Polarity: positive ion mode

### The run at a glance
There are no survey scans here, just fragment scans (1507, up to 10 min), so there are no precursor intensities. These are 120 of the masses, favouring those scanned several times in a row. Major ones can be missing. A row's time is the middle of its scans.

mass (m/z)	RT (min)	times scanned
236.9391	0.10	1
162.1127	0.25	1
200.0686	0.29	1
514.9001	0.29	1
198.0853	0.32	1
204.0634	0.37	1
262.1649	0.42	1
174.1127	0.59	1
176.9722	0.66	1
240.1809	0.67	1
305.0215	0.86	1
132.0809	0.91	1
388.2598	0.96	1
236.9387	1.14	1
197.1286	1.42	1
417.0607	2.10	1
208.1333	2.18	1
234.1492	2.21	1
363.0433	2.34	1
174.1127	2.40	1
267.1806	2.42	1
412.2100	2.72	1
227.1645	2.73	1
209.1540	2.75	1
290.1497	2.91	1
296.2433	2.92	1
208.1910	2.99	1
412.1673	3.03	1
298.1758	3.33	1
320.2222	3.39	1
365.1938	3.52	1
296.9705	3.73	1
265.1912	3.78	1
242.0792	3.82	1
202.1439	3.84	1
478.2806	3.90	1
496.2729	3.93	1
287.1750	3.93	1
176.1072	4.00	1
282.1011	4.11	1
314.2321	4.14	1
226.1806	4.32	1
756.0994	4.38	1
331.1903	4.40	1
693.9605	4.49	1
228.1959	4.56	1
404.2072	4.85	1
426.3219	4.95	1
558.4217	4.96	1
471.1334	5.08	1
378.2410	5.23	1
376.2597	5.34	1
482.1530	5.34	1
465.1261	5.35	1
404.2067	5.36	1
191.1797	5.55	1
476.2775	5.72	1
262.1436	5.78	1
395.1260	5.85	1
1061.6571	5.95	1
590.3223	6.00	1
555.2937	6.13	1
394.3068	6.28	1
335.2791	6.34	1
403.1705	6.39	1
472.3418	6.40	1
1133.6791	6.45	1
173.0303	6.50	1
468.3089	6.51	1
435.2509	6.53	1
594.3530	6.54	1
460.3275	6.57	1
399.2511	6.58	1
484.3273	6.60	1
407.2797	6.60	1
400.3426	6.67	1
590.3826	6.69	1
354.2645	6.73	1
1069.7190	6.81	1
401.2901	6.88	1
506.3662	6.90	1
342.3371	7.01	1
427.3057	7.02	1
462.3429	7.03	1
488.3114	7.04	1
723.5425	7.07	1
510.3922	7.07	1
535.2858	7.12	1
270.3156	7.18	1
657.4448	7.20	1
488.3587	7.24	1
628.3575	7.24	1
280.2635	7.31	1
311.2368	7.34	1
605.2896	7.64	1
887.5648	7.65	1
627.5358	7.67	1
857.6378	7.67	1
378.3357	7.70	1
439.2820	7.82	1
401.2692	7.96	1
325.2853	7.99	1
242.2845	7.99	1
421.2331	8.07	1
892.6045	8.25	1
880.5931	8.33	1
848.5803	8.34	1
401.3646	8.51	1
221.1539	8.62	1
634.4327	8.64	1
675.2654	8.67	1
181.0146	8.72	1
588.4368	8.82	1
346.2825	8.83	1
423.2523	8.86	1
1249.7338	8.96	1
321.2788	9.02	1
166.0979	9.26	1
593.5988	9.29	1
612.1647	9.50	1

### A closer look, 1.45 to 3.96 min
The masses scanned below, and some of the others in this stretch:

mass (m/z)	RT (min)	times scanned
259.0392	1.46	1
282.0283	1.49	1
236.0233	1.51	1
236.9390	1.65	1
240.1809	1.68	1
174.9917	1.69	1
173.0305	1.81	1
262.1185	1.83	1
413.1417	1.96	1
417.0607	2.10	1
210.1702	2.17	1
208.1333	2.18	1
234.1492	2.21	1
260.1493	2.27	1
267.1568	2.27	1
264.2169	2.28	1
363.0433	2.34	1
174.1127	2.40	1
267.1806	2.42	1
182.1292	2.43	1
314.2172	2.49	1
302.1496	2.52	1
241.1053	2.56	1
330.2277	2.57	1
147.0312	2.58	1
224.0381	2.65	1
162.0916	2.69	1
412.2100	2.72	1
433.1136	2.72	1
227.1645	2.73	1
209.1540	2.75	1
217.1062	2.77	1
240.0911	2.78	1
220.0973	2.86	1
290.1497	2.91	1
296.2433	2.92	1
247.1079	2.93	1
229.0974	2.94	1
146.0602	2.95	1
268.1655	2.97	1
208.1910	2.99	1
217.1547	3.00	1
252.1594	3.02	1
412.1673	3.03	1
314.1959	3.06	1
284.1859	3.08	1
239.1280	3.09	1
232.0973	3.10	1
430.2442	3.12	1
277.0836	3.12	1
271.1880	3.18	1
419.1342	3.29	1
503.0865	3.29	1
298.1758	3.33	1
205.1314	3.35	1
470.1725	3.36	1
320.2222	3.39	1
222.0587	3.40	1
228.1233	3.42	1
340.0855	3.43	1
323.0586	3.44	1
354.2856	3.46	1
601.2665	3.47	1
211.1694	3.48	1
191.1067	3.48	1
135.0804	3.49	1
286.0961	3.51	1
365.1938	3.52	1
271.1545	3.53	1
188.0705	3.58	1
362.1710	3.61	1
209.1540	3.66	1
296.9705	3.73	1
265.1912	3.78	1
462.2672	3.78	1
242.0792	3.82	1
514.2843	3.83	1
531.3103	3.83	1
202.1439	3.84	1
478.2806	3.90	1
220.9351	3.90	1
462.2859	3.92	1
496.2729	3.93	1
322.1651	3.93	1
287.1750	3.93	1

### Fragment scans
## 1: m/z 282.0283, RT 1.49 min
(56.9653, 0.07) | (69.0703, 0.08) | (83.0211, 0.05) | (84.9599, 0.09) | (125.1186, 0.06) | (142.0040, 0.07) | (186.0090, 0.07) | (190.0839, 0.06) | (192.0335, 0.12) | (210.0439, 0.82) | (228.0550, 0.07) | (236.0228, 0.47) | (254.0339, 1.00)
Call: Likely calcium adduct ion: CaC10H12NO6+.

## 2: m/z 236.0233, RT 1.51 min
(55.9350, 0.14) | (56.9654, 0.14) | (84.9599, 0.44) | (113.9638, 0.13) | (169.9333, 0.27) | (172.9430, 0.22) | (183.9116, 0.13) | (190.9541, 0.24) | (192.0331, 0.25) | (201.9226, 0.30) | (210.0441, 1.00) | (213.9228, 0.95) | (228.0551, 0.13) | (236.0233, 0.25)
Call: Reads as inorganic or metal-containing ion.

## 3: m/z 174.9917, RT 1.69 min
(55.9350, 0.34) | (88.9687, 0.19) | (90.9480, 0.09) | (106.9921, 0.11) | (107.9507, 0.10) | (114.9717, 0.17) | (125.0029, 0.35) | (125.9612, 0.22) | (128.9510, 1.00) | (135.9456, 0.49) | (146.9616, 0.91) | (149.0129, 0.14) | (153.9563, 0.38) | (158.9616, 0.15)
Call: Reads as inorganic or metal-containing ion.

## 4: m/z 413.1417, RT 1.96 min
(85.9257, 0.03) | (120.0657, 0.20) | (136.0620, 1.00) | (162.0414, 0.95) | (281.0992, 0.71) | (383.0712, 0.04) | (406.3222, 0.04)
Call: [M+H]+ of C15H20N6O8, probably N6-Threonylcarbamoyladenosine, CC(O)C(NC(=O)Nc1ncnc2c1ncn2C1OC(CO)C(O)C1O)C(=O)O.
Annotated peaks: 120.0657: C4H10NO3+ (piece *NC(C(=O)O)C(C)O); 136.0620: C5H6N5+ protonated adenine; 162.0414: C6H4N5O+; 281.0992: C10H13N6O4+ (piece *n1cnc2c(NC(=O)NC(C(=O)O)C(C)O)ncnc21)
Possible structures for C15H20N6O8 [M+H]+ (probability): 0.76 N6-Threonylcarbamoyladenosine, CC(O)C(NC(=O)Nc1ncnc2c1ncn2C1OC(CO)C(O)C1O)C(=O)O; 0.24 other

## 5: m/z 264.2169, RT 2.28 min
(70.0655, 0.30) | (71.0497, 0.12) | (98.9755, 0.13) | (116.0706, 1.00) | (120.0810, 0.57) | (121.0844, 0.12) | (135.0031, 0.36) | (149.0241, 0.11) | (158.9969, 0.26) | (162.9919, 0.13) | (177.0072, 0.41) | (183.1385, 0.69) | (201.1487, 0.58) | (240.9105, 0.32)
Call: Formula candidates: C13H30NO4+, score 0.33. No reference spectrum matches.

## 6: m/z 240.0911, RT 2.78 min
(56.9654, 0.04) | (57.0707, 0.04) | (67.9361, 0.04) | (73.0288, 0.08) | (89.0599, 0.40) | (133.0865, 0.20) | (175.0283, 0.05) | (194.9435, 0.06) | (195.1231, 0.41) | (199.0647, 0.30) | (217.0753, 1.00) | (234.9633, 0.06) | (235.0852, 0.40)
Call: By mass alone: 133.0865 C6H13O3+, 89.0599 C4H9O2+, 73.0288 C3H5O2+. Formula: undetermined. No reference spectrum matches.

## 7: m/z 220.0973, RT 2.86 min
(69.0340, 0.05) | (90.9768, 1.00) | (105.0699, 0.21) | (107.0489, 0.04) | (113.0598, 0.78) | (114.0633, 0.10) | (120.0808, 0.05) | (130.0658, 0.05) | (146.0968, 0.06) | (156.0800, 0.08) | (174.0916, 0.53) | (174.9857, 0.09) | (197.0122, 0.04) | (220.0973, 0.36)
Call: Ion formula probably C12H14NO3+.
Annotated peaks: 69.0340: C4H5O+; 105.0699: C8H9+; 113.0598: C6H9O2+; 120.0808: C8H10N+; 130.0658: C9H8N+; 146.0968: C10H12N+; 174.0916: C11H12NO+; 220.0973: C12H14NO3+ precursor

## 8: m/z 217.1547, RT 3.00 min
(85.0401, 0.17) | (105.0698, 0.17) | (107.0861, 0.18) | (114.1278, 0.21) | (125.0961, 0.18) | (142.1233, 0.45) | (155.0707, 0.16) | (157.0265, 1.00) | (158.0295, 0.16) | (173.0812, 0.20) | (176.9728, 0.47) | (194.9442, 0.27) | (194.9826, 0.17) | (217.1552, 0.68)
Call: Composition C10H21N2O3+; not identified further. A better scan would help confirm this.

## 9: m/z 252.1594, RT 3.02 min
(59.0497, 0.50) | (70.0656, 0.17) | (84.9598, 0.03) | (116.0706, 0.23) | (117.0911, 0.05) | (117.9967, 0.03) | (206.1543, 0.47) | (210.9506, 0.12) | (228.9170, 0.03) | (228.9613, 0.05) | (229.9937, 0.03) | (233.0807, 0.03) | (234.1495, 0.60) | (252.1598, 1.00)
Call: Ion C14H22NO3+, likely [M+H]+ of C14H21NO3; structure open. A better scan would help confirm this.
Annotated peaks: 59.0497: C3H7O+; 70.0656: C4H8N+; 116.0706: C5H10NO2+; 117.0911: C6H13O2+; 206.1543: C13H20NO+; 234.1495: C14H20NO2+; 252.1598: C14H22NO3+ precursor

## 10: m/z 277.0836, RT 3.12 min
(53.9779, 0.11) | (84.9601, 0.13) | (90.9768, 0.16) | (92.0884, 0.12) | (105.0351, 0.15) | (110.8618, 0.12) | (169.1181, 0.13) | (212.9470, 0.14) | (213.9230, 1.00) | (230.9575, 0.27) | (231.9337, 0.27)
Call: Composition C13H18KO4+; not identified further. This ion alone may not settle the call.

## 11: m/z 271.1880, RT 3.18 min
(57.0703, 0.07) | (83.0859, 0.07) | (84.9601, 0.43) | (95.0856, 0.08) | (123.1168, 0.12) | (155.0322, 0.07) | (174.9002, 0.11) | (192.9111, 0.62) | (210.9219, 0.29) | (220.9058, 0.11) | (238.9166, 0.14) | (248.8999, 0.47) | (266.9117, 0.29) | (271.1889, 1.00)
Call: Reads as inorganic or metal-containing ion.

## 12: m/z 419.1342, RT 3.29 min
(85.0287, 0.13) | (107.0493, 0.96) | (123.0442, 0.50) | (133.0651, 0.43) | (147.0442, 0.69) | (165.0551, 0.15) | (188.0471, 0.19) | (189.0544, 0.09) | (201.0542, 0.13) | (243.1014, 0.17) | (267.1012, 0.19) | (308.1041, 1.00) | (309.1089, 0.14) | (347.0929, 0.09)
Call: Ion C21H23O9+, likely [M+H]+ of C21H22O9; structure open.
Annotated peaks: 85.0287: C4H5O2+; 107.0493: C7H7O+; 123.0442: C7H7O2+; 133.0651: C9H9O+; 147.0442: C9H7O2+; 165.0551: C9H9O3+; 188.0471: C11H8O3+•; 189.0544: C11H9O3+; 201.0542: C12H9O3+; 243.1014: C15H15O3+; 267.1012: C17H15O3+; 308.1041: C19H16O4+•; 347.0929: C21H15O5+
Possible structures for C21H22O9 [M+H]+ (probability): 0.48 Equol 7-O-glucuronide, O=C(O)C1OC(Oc2ccc3c(c2)OCC(c2ccc(O)cc2)C3)C(O)C(O)C1O; 0.11 Equol 4'-O-glucuronide, O=C(O)C1OC(Oc2ccc(C3COc4cc(O)ccc4C3)cc2)C(O)C(O)C1O; 0.41 other

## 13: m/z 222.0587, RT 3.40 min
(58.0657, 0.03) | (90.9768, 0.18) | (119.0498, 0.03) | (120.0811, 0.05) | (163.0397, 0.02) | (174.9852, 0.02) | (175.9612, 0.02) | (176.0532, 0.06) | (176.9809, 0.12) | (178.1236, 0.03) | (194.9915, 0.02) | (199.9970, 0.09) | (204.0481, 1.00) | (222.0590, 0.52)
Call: Composition C11H12NO2S+; not identified further.
Annotated peaks: 120.0811: C8H10N+; 176.0532: C10H10NS+; 204.0481: C11H10NOS+; 222.0590: C11H12NO2S+ precursor
Possible structures for C11H11NO2S [M+H]+ (probability): 0.25 4-(1,3-benzothiazol-2-yl)butanoic acid, O=C(O)CCCc1nc2ccccc2s1; 0.75 other

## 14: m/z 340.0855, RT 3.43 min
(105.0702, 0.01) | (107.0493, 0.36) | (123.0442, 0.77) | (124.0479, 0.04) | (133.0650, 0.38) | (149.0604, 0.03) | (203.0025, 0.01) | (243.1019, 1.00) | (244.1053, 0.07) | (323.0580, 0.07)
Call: Ion C15H18NO6S+, likely [M+NH4]+ of C15H14O6S; structure open.
Annotated peaks: 107.0493: C7H7O+; 123.0442: C7H7O2+; 133.0650: C9H9O+; 243.1019: C15H15O3+; 323.0580: C15H15O6S+
Possible structures for C15H14O6S [M+NH4]+ (probability): 0.24 O=S(=O)(O)Oc1ccc(C2COc3cc(O)ccc3C2)cc1; 0.03 O=S(=O)(O)Oc1cccc(C2COc3cc(O)ccc3C2)c1 (in silico); 0.03 O=S(=O)(O)Oc1ccc2c(c1)OCC(c1ccc(O)cc1)C2 (in silico); 0.70 other

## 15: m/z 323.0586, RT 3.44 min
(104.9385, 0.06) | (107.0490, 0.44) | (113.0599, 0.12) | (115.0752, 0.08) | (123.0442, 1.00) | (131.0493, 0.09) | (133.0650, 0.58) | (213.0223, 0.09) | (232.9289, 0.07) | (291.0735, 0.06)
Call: Appears at about the same time as scan 14, and together they fit one molecule, C15H14O6S, as [M+NH4]+ there and [M+H]+ here. The ion is then C15H15O6S+.
Annotated peaks: 107.0490: C7H7O+; 113.0599: C6H9O2+; 123.0442: C7H7O2+; 131.0493: C9H7O+; 133.0650: C9H9O+; 213.0223: C9H9O4S+
Possible structures for C15H14O6S [M+H]+ (probability): 0.31 O=S(=O)(O)Oc1ccc(C2COc3cc(O)ccc3C2)cc1; 0.69 other

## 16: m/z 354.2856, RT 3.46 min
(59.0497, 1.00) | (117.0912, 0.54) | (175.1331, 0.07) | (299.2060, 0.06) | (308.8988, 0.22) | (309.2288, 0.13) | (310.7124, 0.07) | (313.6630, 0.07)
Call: Ion C17H40NO6+, likely [M+NH4]+ of C17H36O6; structure open. Likely class: Organooxygen compounds.
Annotated peaks: 59.0497: C3H7O+; 117.0912: C6H13O2+; 175.1331: C9H19O3+; 309.2288: C15H33O6+
Possible structures for C17H36O6 [M+NH4]+ (probability): 0.46 CCOCC(C)OCC(C)OCC(C)OCC(C)OCC(C)O; 0.29 CCOC(C)COC(C)COC(C)COC(C)COC(C)CO; 0.25 other

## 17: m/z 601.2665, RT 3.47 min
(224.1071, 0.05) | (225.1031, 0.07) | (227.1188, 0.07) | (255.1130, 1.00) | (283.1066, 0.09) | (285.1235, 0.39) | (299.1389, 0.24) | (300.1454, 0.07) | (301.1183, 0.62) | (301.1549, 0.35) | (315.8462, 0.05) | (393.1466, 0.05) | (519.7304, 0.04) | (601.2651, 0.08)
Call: Ion C33H37N4O7+, likely [M+H]+ of C33H36N4O7; structure open. Likely class: Tetrapyrroles and derivatives.
Annotated peaks: 224.1071: C15H14NO+; 225.1031: C14H13N2O+; 227.1188: C14H15N2O+; 255.1130: C15H15N2O2+; 285.1235: C16H17N2O3+; 299.1389: C17H19N2O3+; 300.1454: C14H22NO6+; 301.1183: C16H17N2O4+; 301.1549: C17H21N2O3+; 393.1466: C22H21N2O5+; 601.2651: C33H37N4O7+ precursor

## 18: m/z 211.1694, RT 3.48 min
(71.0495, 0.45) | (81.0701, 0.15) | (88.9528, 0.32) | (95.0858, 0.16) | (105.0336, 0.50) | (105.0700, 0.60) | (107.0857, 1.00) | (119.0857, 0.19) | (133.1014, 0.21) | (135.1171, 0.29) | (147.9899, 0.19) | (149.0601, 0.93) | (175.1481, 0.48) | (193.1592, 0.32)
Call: Ion C13H23O2+, likely [M+H]+ of C13H22O2; structure open.
Annotated peaks: 71.0495: C4H7O+; 81.0701: C6H9+; 95.0858: C7H11+; 105.0700: C8H9+; 107.0857: C8H11+; 133.1014: C10H13+; 135.1171: C10H15+; 175.1481: C13H19+; 193.1592: C13H21O+

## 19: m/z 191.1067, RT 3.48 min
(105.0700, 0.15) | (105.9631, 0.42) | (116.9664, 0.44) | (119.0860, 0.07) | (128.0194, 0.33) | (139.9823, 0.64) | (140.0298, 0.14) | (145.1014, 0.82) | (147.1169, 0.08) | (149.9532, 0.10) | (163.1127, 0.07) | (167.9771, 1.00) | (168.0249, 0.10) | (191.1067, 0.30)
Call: Composition C12H15O2+; not identified further. A better scan would help confirm this. Some main peaks are unassigned, so the spectrum may be mixed.

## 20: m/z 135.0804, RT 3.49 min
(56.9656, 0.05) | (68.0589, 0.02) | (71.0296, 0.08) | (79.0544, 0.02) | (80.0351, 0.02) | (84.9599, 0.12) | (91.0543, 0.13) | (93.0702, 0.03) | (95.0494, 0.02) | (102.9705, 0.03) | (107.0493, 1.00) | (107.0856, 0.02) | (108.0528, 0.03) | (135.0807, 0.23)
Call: Composition C9H11O+; not identified further.
Annotated peaks: 91.0543: C7H7+; 107.0493: C7H7O+; 135.0807: C9H11O+ precursor

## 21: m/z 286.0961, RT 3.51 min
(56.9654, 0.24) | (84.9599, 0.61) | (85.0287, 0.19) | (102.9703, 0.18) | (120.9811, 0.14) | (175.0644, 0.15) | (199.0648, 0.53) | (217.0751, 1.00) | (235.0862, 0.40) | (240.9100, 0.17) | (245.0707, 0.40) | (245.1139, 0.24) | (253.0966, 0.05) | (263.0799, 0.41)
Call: By mass alone: 85.0287 C4H5O2+. Formula: undetermined. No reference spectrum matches.

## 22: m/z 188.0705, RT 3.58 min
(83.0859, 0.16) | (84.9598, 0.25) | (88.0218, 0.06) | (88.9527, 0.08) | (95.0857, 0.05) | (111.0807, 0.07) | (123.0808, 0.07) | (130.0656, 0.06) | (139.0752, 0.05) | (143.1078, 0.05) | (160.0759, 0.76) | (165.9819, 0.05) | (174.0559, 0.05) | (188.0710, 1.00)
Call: Composition C11H10NO2+; not identified further. A better scan would help confirm this.
Annotated peaks: 130.0656: C9H8N+; 160.0759: C10H10NO+; 174.0559: C10H8NO2+; 188.0710: C11H10NO2+ precursor

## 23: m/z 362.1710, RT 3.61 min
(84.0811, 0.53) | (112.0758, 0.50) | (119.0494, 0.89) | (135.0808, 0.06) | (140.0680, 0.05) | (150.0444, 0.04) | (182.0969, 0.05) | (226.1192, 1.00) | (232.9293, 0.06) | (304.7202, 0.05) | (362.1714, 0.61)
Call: Ion formula probably C18H24N3O5+.
Annotated peaks: 84.0811: C5H10N+; 112.0758: C6H10NO+; 119.0494: C8H7O+; 135.0808: C9H11O+; 182.0969: C13H12N+; 226.1192: C10H16N3O3+; 362.1714: C18H24N3O5+ precursor
Possible structures for C18H23N3O5 [M+H]+ (probability): 0.16 C=NCCCCC(=O)NC(CC(=O)NCc1ccc(C=O)cc1)C(=O)O; 0.07 Cc1ccc(C(=O)NC2C=C(C(=O)NCCC(N)=O)CC(O)C2O)cc1; 0.77 other

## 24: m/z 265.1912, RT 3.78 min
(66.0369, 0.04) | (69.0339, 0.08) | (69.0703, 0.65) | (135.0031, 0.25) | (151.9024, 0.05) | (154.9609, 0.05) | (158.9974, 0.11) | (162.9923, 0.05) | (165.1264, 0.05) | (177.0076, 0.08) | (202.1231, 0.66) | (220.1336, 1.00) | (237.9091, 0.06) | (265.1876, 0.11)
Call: Composition C15H25N2O2+; not identified further.
Annotated peaks: 69.0339: C4H5O+; 69.0703: C5H9+; 202.1231: C13H16NO+; 220.1336: C13H18NO2+

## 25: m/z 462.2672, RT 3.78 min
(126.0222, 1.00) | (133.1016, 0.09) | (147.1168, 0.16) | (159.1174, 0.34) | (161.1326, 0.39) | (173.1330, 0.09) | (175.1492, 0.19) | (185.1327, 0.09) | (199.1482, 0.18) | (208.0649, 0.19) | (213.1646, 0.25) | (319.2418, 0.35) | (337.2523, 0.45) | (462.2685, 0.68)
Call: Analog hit: taurohyocholic acid | CC(CCC(=O)NCCS(=O)(=O)O)C1CCC2C3C(O)C(O)C4CC(O)CCC4(C)C3CCC12C | [M+H-2H2O]+ | delta -18.0106 | -H2O. Ion formula C26H40NO4S+. The formula is firmer than the structure.
Annotated peaks: 126.0222: C2H8NO3S+; 133.1016: C10H13+; 147.1168: C11H15+; 159.1174: C12H15+; 161.1326: C12H17+; 173.1330: C13H17+; 175.1492: C13H19+; 185.1327: C14H17+; 199.1482: C15H19+; 208.0649: C7H14NO4S+; 213.1646: C16H21+; 319.2418: C24H31+; 337.2523: C24H33O+; 462.2685: C26H40NO4S+ precursor

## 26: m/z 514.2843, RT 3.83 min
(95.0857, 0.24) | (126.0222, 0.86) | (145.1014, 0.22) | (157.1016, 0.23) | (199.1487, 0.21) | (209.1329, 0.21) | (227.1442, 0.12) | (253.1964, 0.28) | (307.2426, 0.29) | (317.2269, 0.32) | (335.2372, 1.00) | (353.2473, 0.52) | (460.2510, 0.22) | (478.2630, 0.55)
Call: [M+H]+ of C26H43NO7S; best candidate, uncertain: 7-oxo-taurodeoxycholate, CC(CCC(=O)NCCS(=O)(=O)O)C1CCC2C3C(=O)CC4CC(O)CCC4(C)C3CC(O)C12C.
Annotated peaks: 95.0857: C7H11+; 126.0222: C2H8NO3S+; 145.1014: C11H13+; 157.1016: C12H13+; 199.1487: C15H19+; 209.1329: C16H17+; 227.1442: C16H19O+; 253.1964: C19H25+; 307.2426: C23H31+; 317.2269: C24H29+; 335.2372: C24H31O+; 353.2473: C24H33O2+; 460.2510: C26H38NO4S+; 478.2630: C26H40NO5S+
Possible structures for C26H43NO7S [M+H]+ (probability): 0.51 7-oxo-taurodeoxycholate, CC(CCC(=O)NCCS(=O)(=O)O)C1CCC2C3C(=O)CC4CC(O)CCC4(C)C3CC(O)C12C; 0.49 other

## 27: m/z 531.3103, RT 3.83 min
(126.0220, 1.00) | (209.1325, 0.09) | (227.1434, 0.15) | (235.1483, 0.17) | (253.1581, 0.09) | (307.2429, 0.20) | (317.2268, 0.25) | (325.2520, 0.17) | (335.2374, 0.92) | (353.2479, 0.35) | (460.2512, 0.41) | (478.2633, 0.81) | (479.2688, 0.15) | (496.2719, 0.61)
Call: Comes out with scan 26, and together they fit one molecule, C26H43NO7S, as [M+H]+ there and [M+NH4]+ here. The ion is then C26H47N2O7S+.
Annotated peaks: 126.0220: C2H8NO3S+; 227.1434: C16H19O+; 325.2520: C23H33O+; 460.2512: C26H38NO4S+; 478.2633: C26H40NO5S+; 496.2719: C26H42NO6S+
Possible structures for C26H43NO7S [M+NH4]+ (probability): 0.14 CC(CCC(=O)NCCS(=O)(=O)O)C1CCC2C3C(=O)C(O)C4CC(O)CCC4(C)C3CCC12C (in silico); 0.14 7-oxo-taurodeoxycholate, CC(CCC(=O)NCCS(=O)(=O)O)C1CCC2C3C(=O)CC4CC(O)CCC4(C)C3CC(O)C12C; 0.72 other

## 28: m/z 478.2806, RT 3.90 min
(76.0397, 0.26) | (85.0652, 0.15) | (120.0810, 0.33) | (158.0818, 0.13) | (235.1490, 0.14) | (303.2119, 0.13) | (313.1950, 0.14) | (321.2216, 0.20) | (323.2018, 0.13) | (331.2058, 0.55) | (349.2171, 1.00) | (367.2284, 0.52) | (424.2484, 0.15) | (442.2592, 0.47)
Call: Ion C26H40NO7+, likely [M+H]+ of C26H39NO7; structure open.
Annotated peaks: 76.0397: C2H6NO2+; 85.0652: C5H9O+; 120.0810: C8H10N+; 158.0818: C7H12NO3+; 235.1490: C18H19+; 303.2119: C23H27+; 313.1950: C24H25+; 321.2216: C23H29O+; 331.2058: C24H27O+; 349.2171: C24H29O2+; 367.2284: C24H31O3+; 424.2484: C26H34NO4+; 442.2592: C26H36NO5+

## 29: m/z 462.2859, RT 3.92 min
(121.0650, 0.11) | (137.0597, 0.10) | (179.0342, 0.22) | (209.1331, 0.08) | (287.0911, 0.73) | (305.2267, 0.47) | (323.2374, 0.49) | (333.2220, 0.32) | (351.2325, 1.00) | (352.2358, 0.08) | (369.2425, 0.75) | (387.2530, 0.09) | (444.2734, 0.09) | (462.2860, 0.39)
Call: Composition C26H40NO6+; not identified further.
Annotated peaks: 121.0650: C8H9O+; 137.0597: C8H9O2+; 179.0342: C9H7O4+; 209.1331: C16H17+; 305.2267: C23H29+; 323.2374: C23H31O+; 333.2220: C24H29O+; 351.2325: C24H31O2+; 369.2425: C24H33O3+; 387.2530: C24H35O4+; 444.2734: C26H38NO5+; 462.2860: C26H40NO6+ precursor

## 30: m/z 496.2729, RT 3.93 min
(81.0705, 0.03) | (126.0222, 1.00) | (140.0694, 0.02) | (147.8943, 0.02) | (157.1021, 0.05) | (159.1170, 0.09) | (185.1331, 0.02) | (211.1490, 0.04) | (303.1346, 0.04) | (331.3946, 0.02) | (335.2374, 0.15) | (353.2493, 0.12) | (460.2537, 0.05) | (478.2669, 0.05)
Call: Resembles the [M+H-H2O]+ spectrum of taurohyocholic acid (CC(CCC(=O)NCCS(=O)(=O)O)C1CCC2C3C(O)C(O)C4CC(O)CCC4(C)C3CCC12C, m/z 498.2884); the precursor differs by -H2. Ion formula C26H42NO6S+. The formula is firmer than the structure.
Annotated peaks: 81.0705: C6H9+; 126.0222: C2H8NO3S+; 157.1021: C12H13+; 159.1170: C12H15+; 185.1331: C14H17+; 211.1490: C16H19+; 335.2374: C24H31O+; 353.2493: C24H33O2+; 460.2537: C26H38NO4S+

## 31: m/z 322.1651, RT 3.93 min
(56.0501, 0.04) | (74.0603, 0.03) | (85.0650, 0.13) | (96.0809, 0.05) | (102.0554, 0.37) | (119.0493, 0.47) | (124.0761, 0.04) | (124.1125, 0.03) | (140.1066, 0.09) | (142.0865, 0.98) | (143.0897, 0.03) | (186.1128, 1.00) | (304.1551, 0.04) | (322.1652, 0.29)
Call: Ion C17H24NO5+, likely [M+H]+ of C17H23NO5; structure open.
Annotated peaks: 85.0650: C5H9O+; 96.0809: C6H10N+; 102.0554: C4H8NO2+; 119.0493: C8H7O+; 124.0761: C7H10NO+; 140.1066: C8H14NO+; 142.0865: C7H12NO2+; 186.1128: C9H16NO3+; 322.1652: C17H24NO5+ precursor

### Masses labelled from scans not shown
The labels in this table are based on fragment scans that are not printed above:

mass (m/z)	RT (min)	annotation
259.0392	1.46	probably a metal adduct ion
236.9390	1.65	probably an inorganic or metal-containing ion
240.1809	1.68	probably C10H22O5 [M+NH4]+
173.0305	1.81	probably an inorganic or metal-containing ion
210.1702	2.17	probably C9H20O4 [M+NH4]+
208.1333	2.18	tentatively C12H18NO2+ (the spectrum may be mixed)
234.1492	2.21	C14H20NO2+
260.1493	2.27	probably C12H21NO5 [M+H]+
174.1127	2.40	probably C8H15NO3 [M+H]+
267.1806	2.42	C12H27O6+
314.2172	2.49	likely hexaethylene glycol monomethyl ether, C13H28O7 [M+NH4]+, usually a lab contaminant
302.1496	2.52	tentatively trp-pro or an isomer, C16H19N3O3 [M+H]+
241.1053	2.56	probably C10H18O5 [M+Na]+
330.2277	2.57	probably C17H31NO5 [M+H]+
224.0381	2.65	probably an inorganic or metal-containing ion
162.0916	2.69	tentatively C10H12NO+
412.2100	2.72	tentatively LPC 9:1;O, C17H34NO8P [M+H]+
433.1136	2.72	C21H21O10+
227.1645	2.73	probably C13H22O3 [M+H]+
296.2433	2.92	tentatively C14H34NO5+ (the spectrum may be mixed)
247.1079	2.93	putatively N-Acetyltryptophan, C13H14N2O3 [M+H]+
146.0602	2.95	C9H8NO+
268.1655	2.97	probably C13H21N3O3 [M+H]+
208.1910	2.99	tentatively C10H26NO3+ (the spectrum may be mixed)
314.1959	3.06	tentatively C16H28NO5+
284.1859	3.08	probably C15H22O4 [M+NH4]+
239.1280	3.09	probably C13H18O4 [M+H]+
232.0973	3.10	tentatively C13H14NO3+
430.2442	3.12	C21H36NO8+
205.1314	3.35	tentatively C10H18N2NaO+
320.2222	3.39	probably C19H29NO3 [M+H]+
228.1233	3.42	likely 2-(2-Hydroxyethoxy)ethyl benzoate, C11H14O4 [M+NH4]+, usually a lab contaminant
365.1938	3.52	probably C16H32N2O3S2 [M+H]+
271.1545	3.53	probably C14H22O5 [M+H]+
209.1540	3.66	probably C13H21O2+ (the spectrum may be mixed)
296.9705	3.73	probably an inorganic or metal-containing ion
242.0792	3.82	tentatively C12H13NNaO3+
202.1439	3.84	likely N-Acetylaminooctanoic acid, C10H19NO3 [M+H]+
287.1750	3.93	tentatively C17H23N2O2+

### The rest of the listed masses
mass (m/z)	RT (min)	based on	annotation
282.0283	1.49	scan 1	probably a calcium adduct ion
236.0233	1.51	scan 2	probably an inorganic or metal-containing ion
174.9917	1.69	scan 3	probably an inorganic or metal-containing ion
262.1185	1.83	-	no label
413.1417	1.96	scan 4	likely N6-Threonylcarbamoyladenosine, C15H20N6O8 [M+H]+
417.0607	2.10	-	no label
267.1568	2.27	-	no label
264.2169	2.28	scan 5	no label
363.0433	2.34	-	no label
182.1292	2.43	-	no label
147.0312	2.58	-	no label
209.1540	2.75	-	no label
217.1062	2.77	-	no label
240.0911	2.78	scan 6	no label
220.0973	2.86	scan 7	tentatively C12H14NO3+
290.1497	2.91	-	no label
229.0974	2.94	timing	probably [M+H-H2O]+ of the molecule that gives 247.1079 (putatively N-Acetyltryptophan)
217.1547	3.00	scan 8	probably C10H21N2O3+
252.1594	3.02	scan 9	probably C14H21NO3 [M+H]+
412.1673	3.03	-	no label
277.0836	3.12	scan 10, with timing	probably [M+K]+ of the molecule that gives 239.1280 (C13H18O4)
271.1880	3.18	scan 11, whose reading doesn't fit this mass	no label
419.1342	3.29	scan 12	probably C21H22O9 [M+H]+
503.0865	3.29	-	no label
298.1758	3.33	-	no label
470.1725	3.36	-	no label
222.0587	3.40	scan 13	C11H12NO2S+
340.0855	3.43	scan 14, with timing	probably [M+NH4]+ of the molecule that gives 323.0586 (C15H14O6S)
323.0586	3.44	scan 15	probably C15H14O6S [M+H]+
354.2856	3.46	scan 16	probably C17H36O6 [M+NH4]+
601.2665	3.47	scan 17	probably C33H36N4O7 [M+H]+
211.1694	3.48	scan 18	probably C13H22O2 [M+H]+
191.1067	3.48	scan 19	probably C12H15O2+ (the spectrum may be mixed)
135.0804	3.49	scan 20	C9H11O+
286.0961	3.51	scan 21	no label
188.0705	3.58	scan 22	probably C11H10NO2+
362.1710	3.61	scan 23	tentatively C18H24N3O5+
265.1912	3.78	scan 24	C15H25N2O2+
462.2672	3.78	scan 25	C26H40NO4S+
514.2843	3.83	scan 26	tentatively 7-oxo-taurodeoxycholate, C26H43NO7S [M+H]+
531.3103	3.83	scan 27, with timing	probably [M+NH4]+ of the molecule that gives 514.2843 (tentatively 7-oxo-taurodeoxycholate)
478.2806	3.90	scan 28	probably C26H39NO7 [M+H]+
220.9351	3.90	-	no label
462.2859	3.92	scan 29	C26H40NO6+
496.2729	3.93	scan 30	C26H42NO6S+
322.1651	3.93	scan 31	probably C17H23NO5 [M+H]+

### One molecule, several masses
- At 2.93 min, 2 masses probably come from one molecule, putatively N-Acetyltryptophan (C13H14N2O3): 247.1079 [M+H]+ and 229.0974 [M+H-H2O]+.
- At 3.09 min, 2 masses probably come from one molecule, C13H18O4: 239.1280 [M+H]+ and 277.0836 [M+K]+.
- At 3.44 min, 2 masses probably come from one molecule, C15H14O6S: 323.0586 [M+H]+ and 340.0855 [M+NH4]+.
- At 3.83 min, 2 masses probably come from one molecule, tentatively 7-oxo-taurodeoxycholate (C26H43NO7S): 514.2843 [M+H]+ and 531.3103 [M+NH4]+.